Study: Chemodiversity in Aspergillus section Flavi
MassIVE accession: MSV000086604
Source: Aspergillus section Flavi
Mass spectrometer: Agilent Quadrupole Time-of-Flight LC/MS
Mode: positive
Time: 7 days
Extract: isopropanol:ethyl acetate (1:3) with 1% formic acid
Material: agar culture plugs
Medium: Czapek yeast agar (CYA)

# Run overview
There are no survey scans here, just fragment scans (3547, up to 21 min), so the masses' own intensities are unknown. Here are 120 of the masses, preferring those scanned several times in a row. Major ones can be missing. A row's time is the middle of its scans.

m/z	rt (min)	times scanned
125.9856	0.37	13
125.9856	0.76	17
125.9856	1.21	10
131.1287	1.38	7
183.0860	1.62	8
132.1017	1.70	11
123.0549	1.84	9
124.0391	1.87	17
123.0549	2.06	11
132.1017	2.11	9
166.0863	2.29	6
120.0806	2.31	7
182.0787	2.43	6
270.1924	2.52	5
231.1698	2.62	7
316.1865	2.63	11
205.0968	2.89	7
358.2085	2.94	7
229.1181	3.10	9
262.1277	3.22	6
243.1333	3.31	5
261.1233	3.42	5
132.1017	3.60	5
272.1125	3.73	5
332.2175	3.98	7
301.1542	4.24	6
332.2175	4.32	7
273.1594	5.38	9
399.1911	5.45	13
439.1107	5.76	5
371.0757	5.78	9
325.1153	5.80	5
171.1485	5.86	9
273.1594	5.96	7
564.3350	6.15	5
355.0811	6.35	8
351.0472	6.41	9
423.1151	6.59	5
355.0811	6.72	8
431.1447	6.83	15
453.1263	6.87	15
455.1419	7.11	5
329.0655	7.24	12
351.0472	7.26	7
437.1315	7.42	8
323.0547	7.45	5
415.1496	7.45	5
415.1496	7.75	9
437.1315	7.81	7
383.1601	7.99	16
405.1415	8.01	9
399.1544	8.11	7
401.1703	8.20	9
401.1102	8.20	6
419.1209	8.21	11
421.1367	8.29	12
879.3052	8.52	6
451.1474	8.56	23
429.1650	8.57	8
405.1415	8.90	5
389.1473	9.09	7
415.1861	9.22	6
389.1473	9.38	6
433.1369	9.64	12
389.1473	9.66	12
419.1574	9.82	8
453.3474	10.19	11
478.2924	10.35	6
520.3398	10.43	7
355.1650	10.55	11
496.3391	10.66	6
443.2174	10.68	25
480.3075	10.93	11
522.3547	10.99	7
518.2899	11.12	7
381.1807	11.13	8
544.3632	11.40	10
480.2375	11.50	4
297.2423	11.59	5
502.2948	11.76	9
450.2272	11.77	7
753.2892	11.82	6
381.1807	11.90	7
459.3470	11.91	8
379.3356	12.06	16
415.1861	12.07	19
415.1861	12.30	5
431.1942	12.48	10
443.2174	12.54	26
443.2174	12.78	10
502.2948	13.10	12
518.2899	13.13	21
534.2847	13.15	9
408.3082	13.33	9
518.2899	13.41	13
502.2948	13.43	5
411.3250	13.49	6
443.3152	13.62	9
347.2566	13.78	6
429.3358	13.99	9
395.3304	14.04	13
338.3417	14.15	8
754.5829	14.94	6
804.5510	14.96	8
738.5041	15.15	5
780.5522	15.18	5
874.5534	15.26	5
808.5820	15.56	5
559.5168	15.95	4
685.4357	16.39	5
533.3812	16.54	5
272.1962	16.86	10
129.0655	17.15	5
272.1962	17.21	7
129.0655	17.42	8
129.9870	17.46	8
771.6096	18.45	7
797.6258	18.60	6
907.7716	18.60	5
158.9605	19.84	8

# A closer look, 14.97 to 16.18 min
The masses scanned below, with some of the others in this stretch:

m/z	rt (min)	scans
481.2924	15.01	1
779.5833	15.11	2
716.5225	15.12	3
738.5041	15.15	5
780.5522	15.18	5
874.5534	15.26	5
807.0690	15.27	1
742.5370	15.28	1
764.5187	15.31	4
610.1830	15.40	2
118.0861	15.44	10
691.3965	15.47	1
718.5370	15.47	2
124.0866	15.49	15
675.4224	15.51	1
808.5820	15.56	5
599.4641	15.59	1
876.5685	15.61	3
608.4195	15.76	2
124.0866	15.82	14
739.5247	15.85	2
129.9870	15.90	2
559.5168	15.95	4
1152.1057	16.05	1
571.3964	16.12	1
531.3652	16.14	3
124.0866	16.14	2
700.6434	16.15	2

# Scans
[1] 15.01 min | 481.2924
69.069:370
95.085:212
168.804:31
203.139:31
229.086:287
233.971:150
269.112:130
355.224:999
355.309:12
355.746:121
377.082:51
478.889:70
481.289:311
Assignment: C28H42NaO5+; most likely C28H42O5 as [M+Na]+. No structure assigned. Likely class: Prenol lipids. A better scan would help confirm this.
Peaks: m/z 69.069 C5H9+ | m/z 95.085 C7H11+ | m/z 229.086 C14H13O3+ | m/z 355.224 C21H32NaO3+ | m/z 481.289 C28H42NaO5+ (precursor)
Ranked candidates for C28H42O5 [M+Na]+: Chaxine B, CC(C)C(C)C=CC(C)C1CCC2C(=CC(=O)OC3(C)CCC(O)CC3=O)C(=O)CCC21C, p=0.29 | CC(C)C(C)C=CC(C)C1CCC2C(=CC(=O)OC3CCC(C)(O)C(=O)C3)C(=O)CCC21C, p=0.04 | other, p=0.67

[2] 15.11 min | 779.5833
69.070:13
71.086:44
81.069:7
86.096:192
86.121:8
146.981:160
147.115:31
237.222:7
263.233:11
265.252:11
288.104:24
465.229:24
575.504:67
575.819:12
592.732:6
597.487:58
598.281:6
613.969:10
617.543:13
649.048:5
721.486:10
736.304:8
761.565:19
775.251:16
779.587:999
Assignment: Fragments with one fitting formula: 86.096 C5H12N+, 71.086 C5H11+, 69.070 C5H9+. Formula: undetermined. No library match.

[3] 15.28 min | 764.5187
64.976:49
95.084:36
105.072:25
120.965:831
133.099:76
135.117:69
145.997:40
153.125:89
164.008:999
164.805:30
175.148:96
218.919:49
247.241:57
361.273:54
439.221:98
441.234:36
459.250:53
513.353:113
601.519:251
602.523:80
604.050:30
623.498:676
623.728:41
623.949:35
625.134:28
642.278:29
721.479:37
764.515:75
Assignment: C41H76NNaO8P+; most likely C41H76NO8P as [M+Na]+. No structure assigned. Likely class: Glycerophospholipids.
Peaks: m/z 135.117 C10H15+ | m/z 145.997 C2H6NNaO3P+ | m/z 153.125 C8H18NaO+ | m/z 164.008 C2H8NNaO4P+ | m/z 175.148 C13H19+ | m/z 247.241 C18H31+ | m/z 361.273 C23H37O3+ | m/z 439.221 C21H37NaO6P+ | m/z 459.250 C23H40O7P+ | m/z 623.498 C39H68NaO4+ | m/z 764.515 C41H76NNaO8P+ (precursor)

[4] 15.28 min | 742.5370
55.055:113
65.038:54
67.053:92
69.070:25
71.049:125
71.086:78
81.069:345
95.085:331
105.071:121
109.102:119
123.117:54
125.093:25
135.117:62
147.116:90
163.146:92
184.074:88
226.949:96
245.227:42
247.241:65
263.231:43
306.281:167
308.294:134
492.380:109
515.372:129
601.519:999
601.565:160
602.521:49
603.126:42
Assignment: Comes out with scan 3, and together they fit one molecule, C41H76NO8P, as [M+Na]+ there and [M+H]+ here. So this ion is probably C41H77NO8P+.
Peaks: m/z 55.055 C4H7+ | m/z 65.038 C5H5+ | m/z 67.053 C5H7+ | m/z 71.049 C4H7O+ | m/z 71.086 C5H11+ | m/z 81.069 C6H9+ | m/z 95.085 C7H11+ | m/z 109.102 C8H13+ | m/z 123.117 C9H15+ | m/z 135.117 C10H15+ | m/z 184.074 C5H15NO4P+ | m/z 245.227 C18H29+ | m/z 247.241 C18H31+ | m/z 308.294 C20H38NO+ | m/z 492.380 C26H55NO5P+ | m/z 601.519 C39H69O4+

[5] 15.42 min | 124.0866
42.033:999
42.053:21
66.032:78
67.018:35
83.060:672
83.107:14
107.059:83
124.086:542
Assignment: The ion is C6H10N3+.
Peaks: m/z 42.033 C2H4N+ (C4H6N2 lost) | m/z 83.060 C4H7N2+ (C2H3N lost) | m/z 124.086 C6H10N3+ (precursor)

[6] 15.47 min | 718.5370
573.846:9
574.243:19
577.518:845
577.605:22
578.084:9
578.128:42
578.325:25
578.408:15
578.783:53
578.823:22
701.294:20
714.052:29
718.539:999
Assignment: Level 3: PE 34:1 | C39H76NO8P | [M+H]+.
Peaks: m/z 577.518 C37H69O4+ | m/z 718.539 C39H77NO8P+ (precursor)

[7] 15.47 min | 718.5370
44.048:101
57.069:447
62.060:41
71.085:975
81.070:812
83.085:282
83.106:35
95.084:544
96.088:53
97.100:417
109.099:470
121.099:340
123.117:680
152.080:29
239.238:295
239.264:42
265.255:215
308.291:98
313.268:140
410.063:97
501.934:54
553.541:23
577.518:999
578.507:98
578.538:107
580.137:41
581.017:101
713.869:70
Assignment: phosphatidylethanolamine; PE 34:1; C39H76NO8P; [M+H]+.
Peaks: m/z 57.069 C4H9+ | m/z 62.060 C2H8NO+ | m/z 71.085 C5H11+ | m/z 81.070 C6H9+ | m/z 83.085 C6H11+ | m/z 95.084 C7H11+ | m/z 97.100 C7H13+ | m/z 123.117 C9H15+ | m/z 577.518 C37H69O4+

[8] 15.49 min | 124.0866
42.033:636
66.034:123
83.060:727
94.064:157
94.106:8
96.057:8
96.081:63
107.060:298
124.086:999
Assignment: The ion is C6H10N3+.
Peaks: m/z 42.033 C2H4N+ (C4H6N2 lost) | m/z 66.034 C4H4N+ (C2H6N2 lost) | m/z 83.060 C4H7N2+ (C2H3N lost) | m/z 107.060 C6H7N2+ (NH3 lost) | m/z 124.086 C6H10N3+ (precursor)

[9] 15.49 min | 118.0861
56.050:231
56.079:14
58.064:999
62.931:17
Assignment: The ion is C5H12NO2+.
Peaks: m/z 56.050 C3H6N+ (C2H6O2 lost) | m/z 58.064 C3H8N+ (C2H4O2 lost)

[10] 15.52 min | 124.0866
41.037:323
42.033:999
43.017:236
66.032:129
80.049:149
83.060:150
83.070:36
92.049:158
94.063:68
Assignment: C6H10N3+; most likely C6H9N3 as [M+H]+. No structure assigned.
Peaks: m/z 42.033 C2H4N+ (C4H6N2 lost) | m/z 80.049 C5H6N+ (CH4N2 lost) | m/z 83.060 C4H7N2+ (C2H3N lost)
Ranked candidates for C6H9N3 [M+H]+: 3,3'-Iminobispropanenitrile, N#CCCNCCC#N, p=0.15 | 2,4,6-trimethyl-1,3,5-triazine, Cc1nc(C)nc(C)n1, p=0.15 | Cyanomethine, Cc1cc(N)nc(C)n1, p=0.07 | other, p=0.63

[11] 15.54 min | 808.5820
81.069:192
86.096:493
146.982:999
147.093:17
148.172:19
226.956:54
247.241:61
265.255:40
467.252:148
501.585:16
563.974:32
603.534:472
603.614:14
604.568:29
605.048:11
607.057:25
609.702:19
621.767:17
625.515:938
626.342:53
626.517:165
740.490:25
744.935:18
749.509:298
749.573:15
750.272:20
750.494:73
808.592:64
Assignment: The ion is C44H84NNaO8P+. Likely class: Glycerophospholipids.
Peaks: m/z 81.069 C6H9+ | m/z 86.096 C5H12N+ | m/z 146.982 C2H5NaO4P+ | m/z 247.241 C18H31+ | m/z 467.252 C23H41NaO6P+ | m/z 749.509 C41H75NaO8P+ (C3H9N lost)

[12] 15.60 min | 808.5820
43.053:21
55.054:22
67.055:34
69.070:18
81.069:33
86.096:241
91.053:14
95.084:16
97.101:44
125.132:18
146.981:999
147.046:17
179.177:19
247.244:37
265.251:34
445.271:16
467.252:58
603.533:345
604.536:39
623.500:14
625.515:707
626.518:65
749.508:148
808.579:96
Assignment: The ion is C44H84NNaO8P+. Likely class: Glycerophospholipids.
Peaks: m/z 86.096 C5H12N+ | m/z 97.101 C7H13+ | m/z 146.981 C2H5NaO4P+ | m/z 467.252 C23H41NaO6P+ | m/z 749.508 C41H75NaO8P+ (C3H9N lost) | m/z 808.579 C44H84NNaO8P+ (precursor)

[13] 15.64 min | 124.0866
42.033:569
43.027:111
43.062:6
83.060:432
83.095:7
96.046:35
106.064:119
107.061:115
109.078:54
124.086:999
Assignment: The ion is C6H10N3+.
Peaks: m/z 42.033 C2H4N+ (C4H6N2 lost) | m/z 83.060 C4H7N2+ (C2H3N lost) | m/z 107.061 C6H7N2+ (NH3 lost) | m/z 124.086 C6H10N3+ (precursor)

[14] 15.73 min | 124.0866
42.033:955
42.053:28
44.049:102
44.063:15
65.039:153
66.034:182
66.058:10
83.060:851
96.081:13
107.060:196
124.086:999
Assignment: The ion is C6H10N3+.
Peaks: m/z 42.033 C2H4N+ (C4H6N2 lost) | m/z 44.049 C2H6N+ (C4H4N2 lost) | m/z 65.039 C5H5+ (CH5N3 lost) | m/z 66.034 C4H4N+ (C2H6N2 lost) | m/z 83.060 C4H7N2+ (C2H3N lost) | m/z 107.060 C6H7N2+ (NH3 lost) | m/z 124.086 C6H10N3+ (precursor)

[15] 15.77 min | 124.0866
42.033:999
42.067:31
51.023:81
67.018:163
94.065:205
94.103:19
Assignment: C6H10N3+; most likely C6H9N3 as [M+H]+. No structure assigned.
Peaks: m/z 42.033 C2H4N+ (C4H6N2 lost) | m/z 51.023 C4H3+ (C2H7N3 lost)
Ranked candidates for C6H9N3 [M+H]+: benzene-1,3,5-triamine, Nc1cc(N)cc(N)c1, p=0.18 | other, p=0.82

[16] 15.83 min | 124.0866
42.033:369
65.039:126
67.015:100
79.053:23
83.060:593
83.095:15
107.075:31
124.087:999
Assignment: The ion is C6H10N3+. Likely class: Organonitrogen compounds.
Peaks: m/z 42.033 C2H4N+ (C4H6N2 lost) | m/z 65.039 C5H5+ (CH5N3 lost) | m/z 83.060 C4H7N2+ (C2H3N lost) | m/z 124.087 C6H10N3+ (precursor)

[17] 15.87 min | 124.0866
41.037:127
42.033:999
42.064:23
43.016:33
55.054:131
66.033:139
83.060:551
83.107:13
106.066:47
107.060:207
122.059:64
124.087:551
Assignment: The ion is C6H10N3+.
Peaks: m/z 42.033 C2H4N+ (C4H6N2 lost) | m/z 55.054 C4H7+ (C2H3N3 lost) | m/z 66.033 C4H4N+ (C2H6N2 lost) | m/z 83.060 C4H7N2+ (C2H3N lost) | m/z 107.060 C6H7N2+ (NH3 lost) | m/z 124.087 C6H10N3+ (precursor)

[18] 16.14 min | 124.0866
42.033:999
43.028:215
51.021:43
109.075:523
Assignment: The ion is C6H10N3+.
Peaks: m/z 42.033 C2H4N+ (C4H6N2 lost)
Ranked candidates for C6H9N3 [M+H]+: 5,5-dimethyl-1,2,4-triazepine, CC1(C)C=CN=NC=N1, p=0.06 | 5,5-dimethyltriazepine, CC1(C)C=CN=NN=C1, p=0.04 | 3,3'-Iminobispropanenitrile, N#CCCNCCC#N, p=0.04 | other, p=0.86

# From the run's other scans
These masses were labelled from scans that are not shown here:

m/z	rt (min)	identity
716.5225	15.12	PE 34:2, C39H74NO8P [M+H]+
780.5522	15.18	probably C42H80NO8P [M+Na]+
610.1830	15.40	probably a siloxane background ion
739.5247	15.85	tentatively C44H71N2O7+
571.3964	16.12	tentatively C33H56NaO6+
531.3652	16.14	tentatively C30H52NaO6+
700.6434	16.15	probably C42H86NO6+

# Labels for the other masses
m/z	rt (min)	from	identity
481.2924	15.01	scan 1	probably C28H42O5 [M+Na]+
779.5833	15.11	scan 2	no label
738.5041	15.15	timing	probably [M+Na]+ of the molecule that gives 716.5225 (PE 34:2)
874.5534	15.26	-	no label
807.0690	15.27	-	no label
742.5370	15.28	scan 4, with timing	probably [M+H]+ of the molecule that gives 764.5187 (C41H76NO8P)
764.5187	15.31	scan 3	probably C41H76NO8P [M+Na]+
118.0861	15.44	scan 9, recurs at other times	C5H12NO2+ (perhaps background, or a peak's tail)
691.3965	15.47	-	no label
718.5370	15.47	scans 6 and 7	PE 34:1, C39H76NO8P [M+H]+
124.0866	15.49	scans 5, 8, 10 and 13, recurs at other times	probably C6H9N3 [M+H]+ (perhaps background, or a peak's tail)
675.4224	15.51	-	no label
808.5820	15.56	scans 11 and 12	C44H84NNaO8P+
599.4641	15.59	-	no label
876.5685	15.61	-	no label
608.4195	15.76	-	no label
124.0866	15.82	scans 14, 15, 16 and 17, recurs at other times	probably C6H9N3 [M+H]+ (perhaps background, or a peak's tail)
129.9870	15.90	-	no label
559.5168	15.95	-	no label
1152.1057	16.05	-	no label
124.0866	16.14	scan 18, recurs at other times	C6H10N3+ (perhaps background, or a peak's tail)

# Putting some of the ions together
- At 15.12 min, 2 masses probably come from one molecule, PE 34:2 (C39H74NO8P): 716.5225 [M+H]+ and 738.5041 [M+Na]+.
- At 15.31 min, 2 masses probably come from one molecule, C41H76NO8P: 764.5187 [M+Na]+ and 742.5370 [M+H]+.